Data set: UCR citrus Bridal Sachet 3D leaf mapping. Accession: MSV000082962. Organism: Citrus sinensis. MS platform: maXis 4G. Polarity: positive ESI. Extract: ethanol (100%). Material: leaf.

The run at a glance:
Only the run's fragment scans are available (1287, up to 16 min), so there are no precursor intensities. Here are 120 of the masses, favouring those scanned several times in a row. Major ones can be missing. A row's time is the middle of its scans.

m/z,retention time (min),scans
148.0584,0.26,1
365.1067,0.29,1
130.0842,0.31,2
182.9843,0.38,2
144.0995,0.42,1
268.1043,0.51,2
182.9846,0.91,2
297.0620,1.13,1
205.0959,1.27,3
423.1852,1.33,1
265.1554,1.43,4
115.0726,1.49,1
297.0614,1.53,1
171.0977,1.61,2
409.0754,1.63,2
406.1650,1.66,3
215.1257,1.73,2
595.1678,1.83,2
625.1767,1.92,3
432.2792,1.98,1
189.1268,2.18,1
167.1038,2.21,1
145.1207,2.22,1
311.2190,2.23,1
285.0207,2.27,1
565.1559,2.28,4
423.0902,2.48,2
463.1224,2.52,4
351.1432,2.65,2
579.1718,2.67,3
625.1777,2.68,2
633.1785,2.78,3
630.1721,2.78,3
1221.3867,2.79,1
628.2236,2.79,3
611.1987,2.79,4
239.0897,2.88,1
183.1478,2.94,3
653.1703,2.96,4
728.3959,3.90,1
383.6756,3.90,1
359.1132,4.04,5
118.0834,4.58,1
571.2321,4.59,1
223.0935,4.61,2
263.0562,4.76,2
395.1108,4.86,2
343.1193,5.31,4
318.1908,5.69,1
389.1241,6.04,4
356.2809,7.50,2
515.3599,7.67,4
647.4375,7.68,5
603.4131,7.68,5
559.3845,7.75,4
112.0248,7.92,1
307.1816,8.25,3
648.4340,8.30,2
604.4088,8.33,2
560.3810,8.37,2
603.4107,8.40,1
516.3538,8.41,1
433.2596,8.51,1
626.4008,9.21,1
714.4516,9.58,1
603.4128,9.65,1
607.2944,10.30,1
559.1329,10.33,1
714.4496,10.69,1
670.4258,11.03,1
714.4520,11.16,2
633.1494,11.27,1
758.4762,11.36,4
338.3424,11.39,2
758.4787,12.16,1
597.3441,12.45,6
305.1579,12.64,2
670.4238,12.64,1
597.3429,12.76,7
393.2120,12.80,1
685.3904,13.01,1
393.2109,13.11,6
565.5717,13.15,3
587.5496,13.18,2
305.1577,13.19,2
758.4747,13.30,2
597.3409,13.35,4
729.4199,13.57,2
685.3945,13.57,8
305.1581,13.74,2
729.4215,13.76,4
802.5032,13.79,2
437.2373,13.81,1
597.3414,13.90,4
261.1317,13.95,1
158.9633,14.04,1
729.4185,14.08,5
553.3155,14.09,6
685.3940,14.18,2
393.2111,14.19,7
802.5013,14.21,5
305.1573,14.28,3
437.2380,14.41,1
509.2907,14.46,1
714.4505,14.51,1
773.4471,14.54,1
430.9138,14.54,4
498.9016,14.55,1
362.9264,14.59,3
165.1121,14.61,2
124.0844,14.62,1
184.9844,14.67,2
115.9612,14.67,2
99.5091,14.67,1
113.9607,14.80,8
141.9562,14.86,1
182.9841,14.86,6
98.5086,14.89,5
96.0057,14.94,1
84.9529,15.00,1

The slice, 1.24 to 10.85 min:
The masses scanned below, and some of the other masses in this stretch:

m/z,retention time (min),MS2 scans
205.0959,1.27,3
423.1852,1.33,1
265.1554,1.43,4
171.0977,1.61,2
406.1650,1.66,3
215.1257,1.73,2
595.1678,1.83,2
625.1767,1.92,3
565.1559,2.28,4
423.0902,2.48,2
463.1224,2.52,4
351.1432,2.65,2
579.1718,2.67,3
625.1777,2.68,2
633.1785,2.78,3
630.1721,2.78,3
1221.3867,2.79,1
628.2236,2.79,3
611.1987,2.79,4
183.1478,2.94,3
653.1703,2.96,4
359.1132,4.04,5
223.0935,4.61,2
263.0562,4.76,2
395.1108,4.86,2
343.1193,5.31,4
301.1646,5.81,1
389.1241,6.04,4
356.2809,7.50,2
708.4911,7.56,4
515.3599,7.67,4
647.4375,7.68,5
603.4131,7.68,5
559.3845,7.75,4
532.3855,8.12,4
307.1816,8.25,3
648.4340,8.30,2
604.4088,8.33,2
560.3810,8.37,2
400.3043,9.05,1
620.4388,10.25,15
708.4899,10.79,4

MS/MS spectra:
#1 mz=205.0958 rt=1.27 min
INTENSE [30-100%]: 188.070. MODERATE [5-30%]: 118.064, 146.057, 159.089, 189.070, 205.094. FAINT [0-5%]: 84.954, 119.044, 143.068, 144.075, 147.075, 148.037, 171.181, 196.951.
[M+H]+ of C11H12N2O2: Tryptophan, NC(Cc1c[nH]c2ccccc12)C(=O)O. Confidence 0.91. Class: Indoles and derivatives.
Peak formulas, by exact mass:
205.094 = C11H13N2O2+ precursor
188.070 = C11H10NO2+ (loss of NH3)
118.064 = C8H8N+ from *c1c[nH]c2ccccc12
Structure candidates for C11H12N2O2 [M+H]+, most likely first:
91% Tryptophan, NC(Cc1c[nH]c2ccccc12)C(=O)O
9% none of these

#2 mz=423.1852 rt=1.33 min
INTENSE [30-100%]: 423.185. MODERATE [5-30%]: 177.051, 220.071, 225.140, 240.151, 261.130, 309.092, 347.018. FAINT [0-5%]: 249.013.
Likely formula C16H32O11 ([M+Na]+, ion C16H32NaO11+). Confidence 0.92. Class: Organooxygen compounds. This ion alone may not settle the call.
Peak formulas, by exact mass:
423.185 = C16H32NaO11+ precursor
261.130 = C10H22NaO6+

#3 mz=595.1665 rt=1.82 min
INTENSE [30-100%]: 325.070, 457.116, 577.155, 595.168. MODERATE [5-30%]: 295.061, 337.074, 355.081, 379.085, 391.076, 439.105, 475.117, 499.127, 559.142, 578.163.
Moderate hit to Vicenin 2, O=c1cc(-c2ccc(O)cc2)oc2c(C3OC(CO)C(O)C(O)C3O)c(O)c(C3OC(CO)C(O)C(O)C3O)c(O)c12; C27H30O15 as [M+H]+. The formula is firmer than the structure. Compound class: Flavonoids.
Peak formulas, by exact mass:
595.168 = C27H31O15+ precursor
577.155 = C27H29O14+ (loss of H2O)
559.142 = C27H27O13+ (loss of 2 H2O)
499.127 = C25H23O11+
457.116 = C16H25O15+
439.105 = C16H23O14+
379.085 = C14H19O12+
355.081 = C19H15O7+
337.074 = C12H17O11+
325.070 = C18H13O6+
295.061 = C17H11O5+

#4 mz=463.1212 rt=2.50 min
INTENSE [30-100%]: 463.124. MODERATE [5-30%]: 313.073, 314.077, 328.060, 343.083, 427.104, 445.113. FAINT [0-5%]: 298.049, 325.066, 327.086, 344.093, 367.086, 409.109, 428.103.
Ion formula C22H23O11+; adduct and structure open. Confidence 0.95.
Peak formulas, by exact mass:
463.124 = C22H23O11+ precursor
445.113 = C22H21O10+ (loss of H2O)
427.104 = C22H19O9+ (loss of 2 H2O)
409.109 = C19H21O10+ (loss of C3H2O)
343.083 = C18H15O7+
327.086 = C18H15O6+
313.073 = C10H17O11+

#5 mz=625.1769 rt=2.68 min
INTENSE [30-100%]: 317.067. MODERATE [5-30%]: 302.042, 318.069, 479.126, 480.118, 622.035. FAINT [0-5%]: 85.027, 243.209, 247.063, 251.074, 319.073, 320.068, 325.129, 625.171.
Formula C28H32O16, ion [M+H]+. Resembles isorhamnetin-3-O-rutinoside (COc1cc(-c2oc3cc(O)cc(O)c3c(=O)c2OC2OC(COC3OC(C)C(O)C(O)C3O)C(O)C(O)C2O)ccc1O) but not peak for peak; possibly an isomer. Could also be Isorhamnetin 3-O-neohesperidoside (COc1cc(-c2oc3cc(O)cc(O)c3c(=O)c2OC2OC(CO)C(O)C(O)C2OC2OC(C)C(O)C(O)C2O)ccc1O). Belongs to Phenylpropanoids and polyketides / Flavonoids.
Peak formulas, by exact mass:
625.171 = C28H33O16+ precursor
317.067 = C16H13O7+
85.027 = C4H5O2+

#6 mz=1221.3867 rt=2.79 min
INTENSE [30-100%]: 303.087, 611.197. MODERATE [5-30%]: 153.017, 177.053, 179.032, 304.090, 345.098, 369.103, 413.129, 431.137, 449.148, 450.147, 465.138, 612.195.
Ion formula C56H69O30+; adduct and structure open. Confidence 1.00. Class: Flavonoids.
Peak formulas, by exact mass:
465.138 = C22H25O11+
369.103 = C13H21O12+
303.087 = C16H15O6+
179.032 = C9H7O4+
177.053 = C10H9O3+
153.017 = C7H5O4+

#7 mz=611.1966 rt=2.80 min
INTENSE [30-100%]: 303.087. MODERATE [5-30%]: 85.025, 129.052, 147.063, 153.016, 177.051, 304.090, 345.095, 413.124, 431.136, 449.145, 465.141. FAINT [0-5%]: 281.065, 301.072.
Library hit: Hesperidin; C28H34O15; [M+H]+; c1(O)cc(C2CC(=O)c3c(O)cc(OC4OC(COC5OC(C)C(O)C(O)C5O)C(O)C(O)C4O)cc3O2)ccc1OC. The isomer Neohesperidin (COc1ccc(C2CC(=O)c3c(O)cc(OC4OC(CO)C(O)C(O)C4OC4OC(C)C(O)C(O)C4O)cc3O2)cc1O) fits about as well. (Phenylpropanoids and polyketides > Flavonoids).
Peak formulas, by exact mass:
465.141 = C22H25O11+
449.145 = C22H25O10+
345.095 = C18H17O7+
303.087 = C16H15O6+

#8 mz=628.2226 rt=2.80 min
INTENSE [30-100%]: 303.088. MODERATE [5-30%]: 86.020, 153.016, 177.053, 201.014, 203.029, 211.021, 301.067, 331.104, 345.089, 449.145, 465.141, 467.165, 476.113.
Elutes with scan 7, and the two masses fit one molecule, C28H34O15, as [M+H]+ there and [M+NH4]+ here. That would make the ion C28H38NO15+.
Peak formulas, by exact mass:
467.165 = C26H27O8+
345.089 = C25H13O2+
301.067 = C16H13O6+
177.053 = C10H9O3+
153.016 = C7H5O4+

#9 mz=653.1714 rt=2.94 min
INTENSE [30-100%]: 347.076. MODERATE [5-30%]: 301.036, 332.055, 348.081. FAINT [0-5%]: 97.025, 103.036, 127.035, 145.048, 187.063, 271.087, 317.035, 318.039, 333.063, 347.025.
Ion formula C29H33O17+; adduct and structure open. Confidence 1.00.
Peak formulas, by exact mass:
347.076 = C17H15O8+
347.025 = C12H11O12+
301.036 = C8H13O12+
145.048 = C6H9O4+

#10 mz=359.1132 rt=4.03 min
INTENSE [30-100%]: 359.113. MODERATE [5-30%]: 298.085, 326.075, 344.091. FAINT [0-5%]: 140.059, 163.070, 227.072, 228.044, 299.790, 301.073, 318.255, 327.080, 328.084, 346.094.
Likely formula C19H18O7 ([M+H]+, ion C19H19O7+). Confidence 0.92. Class: Flavonoids.
Structure candidates for C19H18O7 [M+H]+, most likely first:
4% 3'-Hydroxy-4',5',7,8-tetramethoxyflavone, COc1cc(-c2cc(=O)c3ccc(OC)c(OC)c3o2)cc(O)c1OC
4% 8-Hydroxy-5,7,3',4'-tetramethoxy-4-phenylcoumarin, COc1ccc(-c2cc(=O)oc3c(O)c(OC)cc(OC)c23)cc1OC
3% Belamcandin, COc1ccc(-c2coc3cc(OC)c(OC)c(O)c3c2=O)cc1OC
89% none of these

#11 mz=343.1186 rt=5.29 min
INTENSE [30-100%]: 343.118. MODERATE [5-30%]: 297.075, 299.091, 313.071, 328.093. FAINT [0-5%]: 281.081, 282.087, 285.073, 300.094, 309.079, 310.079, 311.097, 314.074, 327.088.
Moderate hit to Scutellarein tetramethyl ether, COc1ccc(-c2cc(=O)c3c(OC)c(OC)c(OC)cc3o2)cc1; C19H18O6 as [M+H]+. The formula is firmer than the structure. (Phenylpropanoids and polyketides > Flavonoids).
Peak formulas, by exact mass:
343.118 = C19H19O6+ precursor
327.088 = C18H15O6+ (loss of CH4)
313.071 = C17H13O6+ (loss of C2H6)
299.091 = C17H15O5+ (loss of C2H4O)
297.075 = C17H13O5+ (loss of C2H6O)
285.073 = C16H13O5+ (loss of C3H6O)
281.081 = C17H13O4+ (loss of C2H6O2)

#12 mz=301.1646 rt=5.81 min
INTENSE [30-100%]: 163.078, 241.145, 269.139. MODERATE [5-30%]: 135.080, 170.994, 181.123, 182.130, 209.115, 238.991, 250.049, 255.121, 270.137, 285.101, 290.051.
Ion formula C15H25O6+; adduct and structure open. This ion alone may not settle the call. Confidence 0.94.
Peak formulas, by exact mass:
269.139 = C14H21O5+ (loss of CH4O)
255.121 = C13H19O5+ (loss of C2H6O)
209.115 = C12H17O3+ (loss of C3H8O3)
181.123 = C11H17O2+
135.080 = C9H11O+

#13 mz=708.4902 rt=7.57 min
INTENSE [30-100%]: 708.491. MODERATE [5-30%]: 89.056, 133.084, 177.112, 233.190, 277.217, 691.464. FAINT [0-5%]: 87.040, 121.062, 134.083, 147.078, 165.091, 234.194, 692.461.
Ion formula C36H70NO12+; adduct and structure open. Confidence 0.98.
Peak formulas, by exact mass:
708.491 = C36H70NO12+ precursor
692.461 = C35H66NO12+ (loss of CH4)
691.464 = C36H67O12+ (loss of NH3)
277.217 = C18H29O2+

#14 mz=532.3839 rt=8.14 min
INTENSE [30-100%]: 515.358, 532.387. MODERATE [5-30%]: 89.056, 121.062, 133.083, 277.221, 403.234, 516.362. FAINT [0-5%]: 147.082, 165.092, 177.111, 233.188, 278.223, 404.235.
Ion formula C28H54NO8+; adduct and structure open. Confidence 1.00. Class: Benzene and substituted derivatives.
Peak formulas, by exact mass:
532.387 = C28H54NO8+ precursor
515.358 = C28H51O8+ (loss of NH3)
403.234 = C20H35O8+

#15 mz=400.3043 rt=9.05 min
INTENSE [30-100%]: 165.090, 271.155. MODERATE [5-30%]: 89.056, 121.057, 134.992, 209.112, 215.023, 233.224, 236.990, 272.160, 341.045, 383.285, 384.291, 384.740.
Ion formula C22H42NO5+; adduct and structure open. Confidence 0.95.
Peak formulas, by exact mass:
271.155 = C14H23O5+
233.224 = C17H29+

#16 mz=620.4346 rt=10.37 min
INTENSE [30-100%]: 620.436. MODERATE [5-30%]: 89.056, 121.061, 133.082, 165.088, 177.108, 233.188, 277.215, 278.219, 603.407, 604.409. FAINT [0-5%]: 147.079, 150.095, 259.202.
Ion formula C32H62NO10+; adduct and structure open. Confidence 0.99. Class: Benzene and substituted derivatives.
Peak formulas, by exact mass:
620.436 = C32H62NO10+ precursor
603.407 = C32H59O10+ (loss of NH3)
277.215 = C18H29O2+
259.202 = C18H27O+
147.079 = C10H11O+

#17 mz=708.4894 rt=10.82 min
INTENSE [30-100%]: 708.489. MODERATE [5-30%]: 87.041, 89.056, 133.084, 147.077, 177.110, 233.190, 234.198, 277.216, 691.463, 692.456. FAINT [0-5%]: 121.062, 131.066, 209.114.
Ion formula C36H70NO12+; adduct and structure open. Confidence 0.98.
Peak formulas, by exact mass:
708.489 = C36H70NO12+ precursor
692.456 = C35H66NO12+ (loss of CH4)
691.463 = C36H67O12+ (loss of NH3)
277.216 = C18H29O2+

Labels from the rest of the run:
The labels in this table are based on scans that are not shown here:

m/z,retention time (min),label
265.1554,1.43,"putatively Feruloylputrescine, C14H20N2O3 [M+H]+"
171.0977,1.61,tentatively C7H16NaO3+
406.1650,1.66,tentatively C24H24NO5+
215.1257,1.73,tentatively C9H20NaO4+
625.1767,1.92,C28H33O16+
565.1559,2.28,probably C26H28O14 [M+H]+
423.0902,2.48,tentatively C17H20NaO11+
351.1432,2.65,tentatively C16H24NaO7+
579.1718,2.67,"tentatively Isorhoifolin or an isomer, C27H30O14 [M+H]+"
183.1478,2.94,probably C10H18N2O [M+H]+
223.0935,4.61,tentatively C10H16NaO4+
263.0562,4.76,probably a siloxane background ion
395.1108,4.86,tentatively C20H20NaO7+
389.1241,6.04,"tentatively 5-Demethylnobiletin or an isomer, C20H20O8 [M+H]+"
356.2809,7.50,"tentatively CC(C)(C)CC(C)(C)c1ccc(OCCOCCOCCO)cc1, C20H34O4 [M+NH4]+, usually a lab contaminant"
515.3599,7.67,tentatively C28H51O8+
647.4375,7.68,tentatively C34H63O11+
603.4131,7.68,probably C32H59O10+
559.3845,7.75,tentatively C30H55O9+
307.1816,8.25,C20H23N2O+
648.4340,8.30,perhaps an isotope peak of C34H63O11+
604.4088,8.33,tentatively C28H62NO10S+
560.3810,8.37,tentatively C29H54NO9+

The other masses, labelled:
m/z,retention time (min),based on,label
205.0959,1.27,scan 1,"Tryptophan, C11H12N2O2 [M+H]+"
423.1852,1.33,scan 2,probably C16H32O11 [M+Na]+
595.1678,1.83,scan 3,"tentatively Vicenin 2 or an isomer, C27H30O15 [M+H]+"
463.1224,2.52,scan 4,C22H23O11+
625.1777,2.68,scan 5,"tentatively isorhamnetin-3-O-rutinoside or an isomer, C28H32O16 [M+H]+"
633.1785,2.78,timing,probably [M+Na]+ of the molecule that gives 611.1987 (putatively Hesperidin or an isomer)
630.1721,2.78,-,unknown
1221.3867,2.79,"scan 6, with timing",probably [2M+H]+ of the molecule that gives 611.1987 (putatively Hesperidin or an isomer)
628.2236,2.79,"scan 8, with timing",probably [M+NH4]+ of the molecule that gives 611.1987 (putatively Hesperidin or an isomer)
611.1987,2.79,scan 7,"putatively Hesperidin or an isomer, C28H34O15 [M+H]+"
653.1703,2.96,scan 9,C29H33O17+
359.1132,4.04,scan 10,probably C19H18O7 [M+H]+
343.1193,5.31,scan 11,"tentatively Scutellarein tetramethyl ether or an isomer, C19H18O6 [M+H]+"
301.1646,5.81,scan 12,probably C15H25O6+
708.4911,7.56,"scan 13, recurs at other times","C36H70NO12+ (perhaps background, or a peak's tail)"
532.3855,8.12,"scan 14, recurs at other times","C28H54NO8+ (perhaps background, or a peak's tail)"
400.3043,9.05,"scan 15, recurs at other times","C22H42NO5+ (perhaps background, or a peak's tail)"
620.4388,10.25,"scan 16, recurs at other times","C32H62NO10+ (perhaps background, or a peak's tail)"
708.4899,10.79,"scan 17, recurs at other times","C36H70NO12+ (perhaps background, or a peak's tail)"

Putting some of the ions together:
- At 2.79 min, 4 masses probably come from one molecule, putatively Hesperidin or an isomer (C28H34O15): 611.1987 [M+H]+, 633.1785 [M+Na]+, 628.2236 [M+NH4]+ and 1221.3867 [2M+H]+.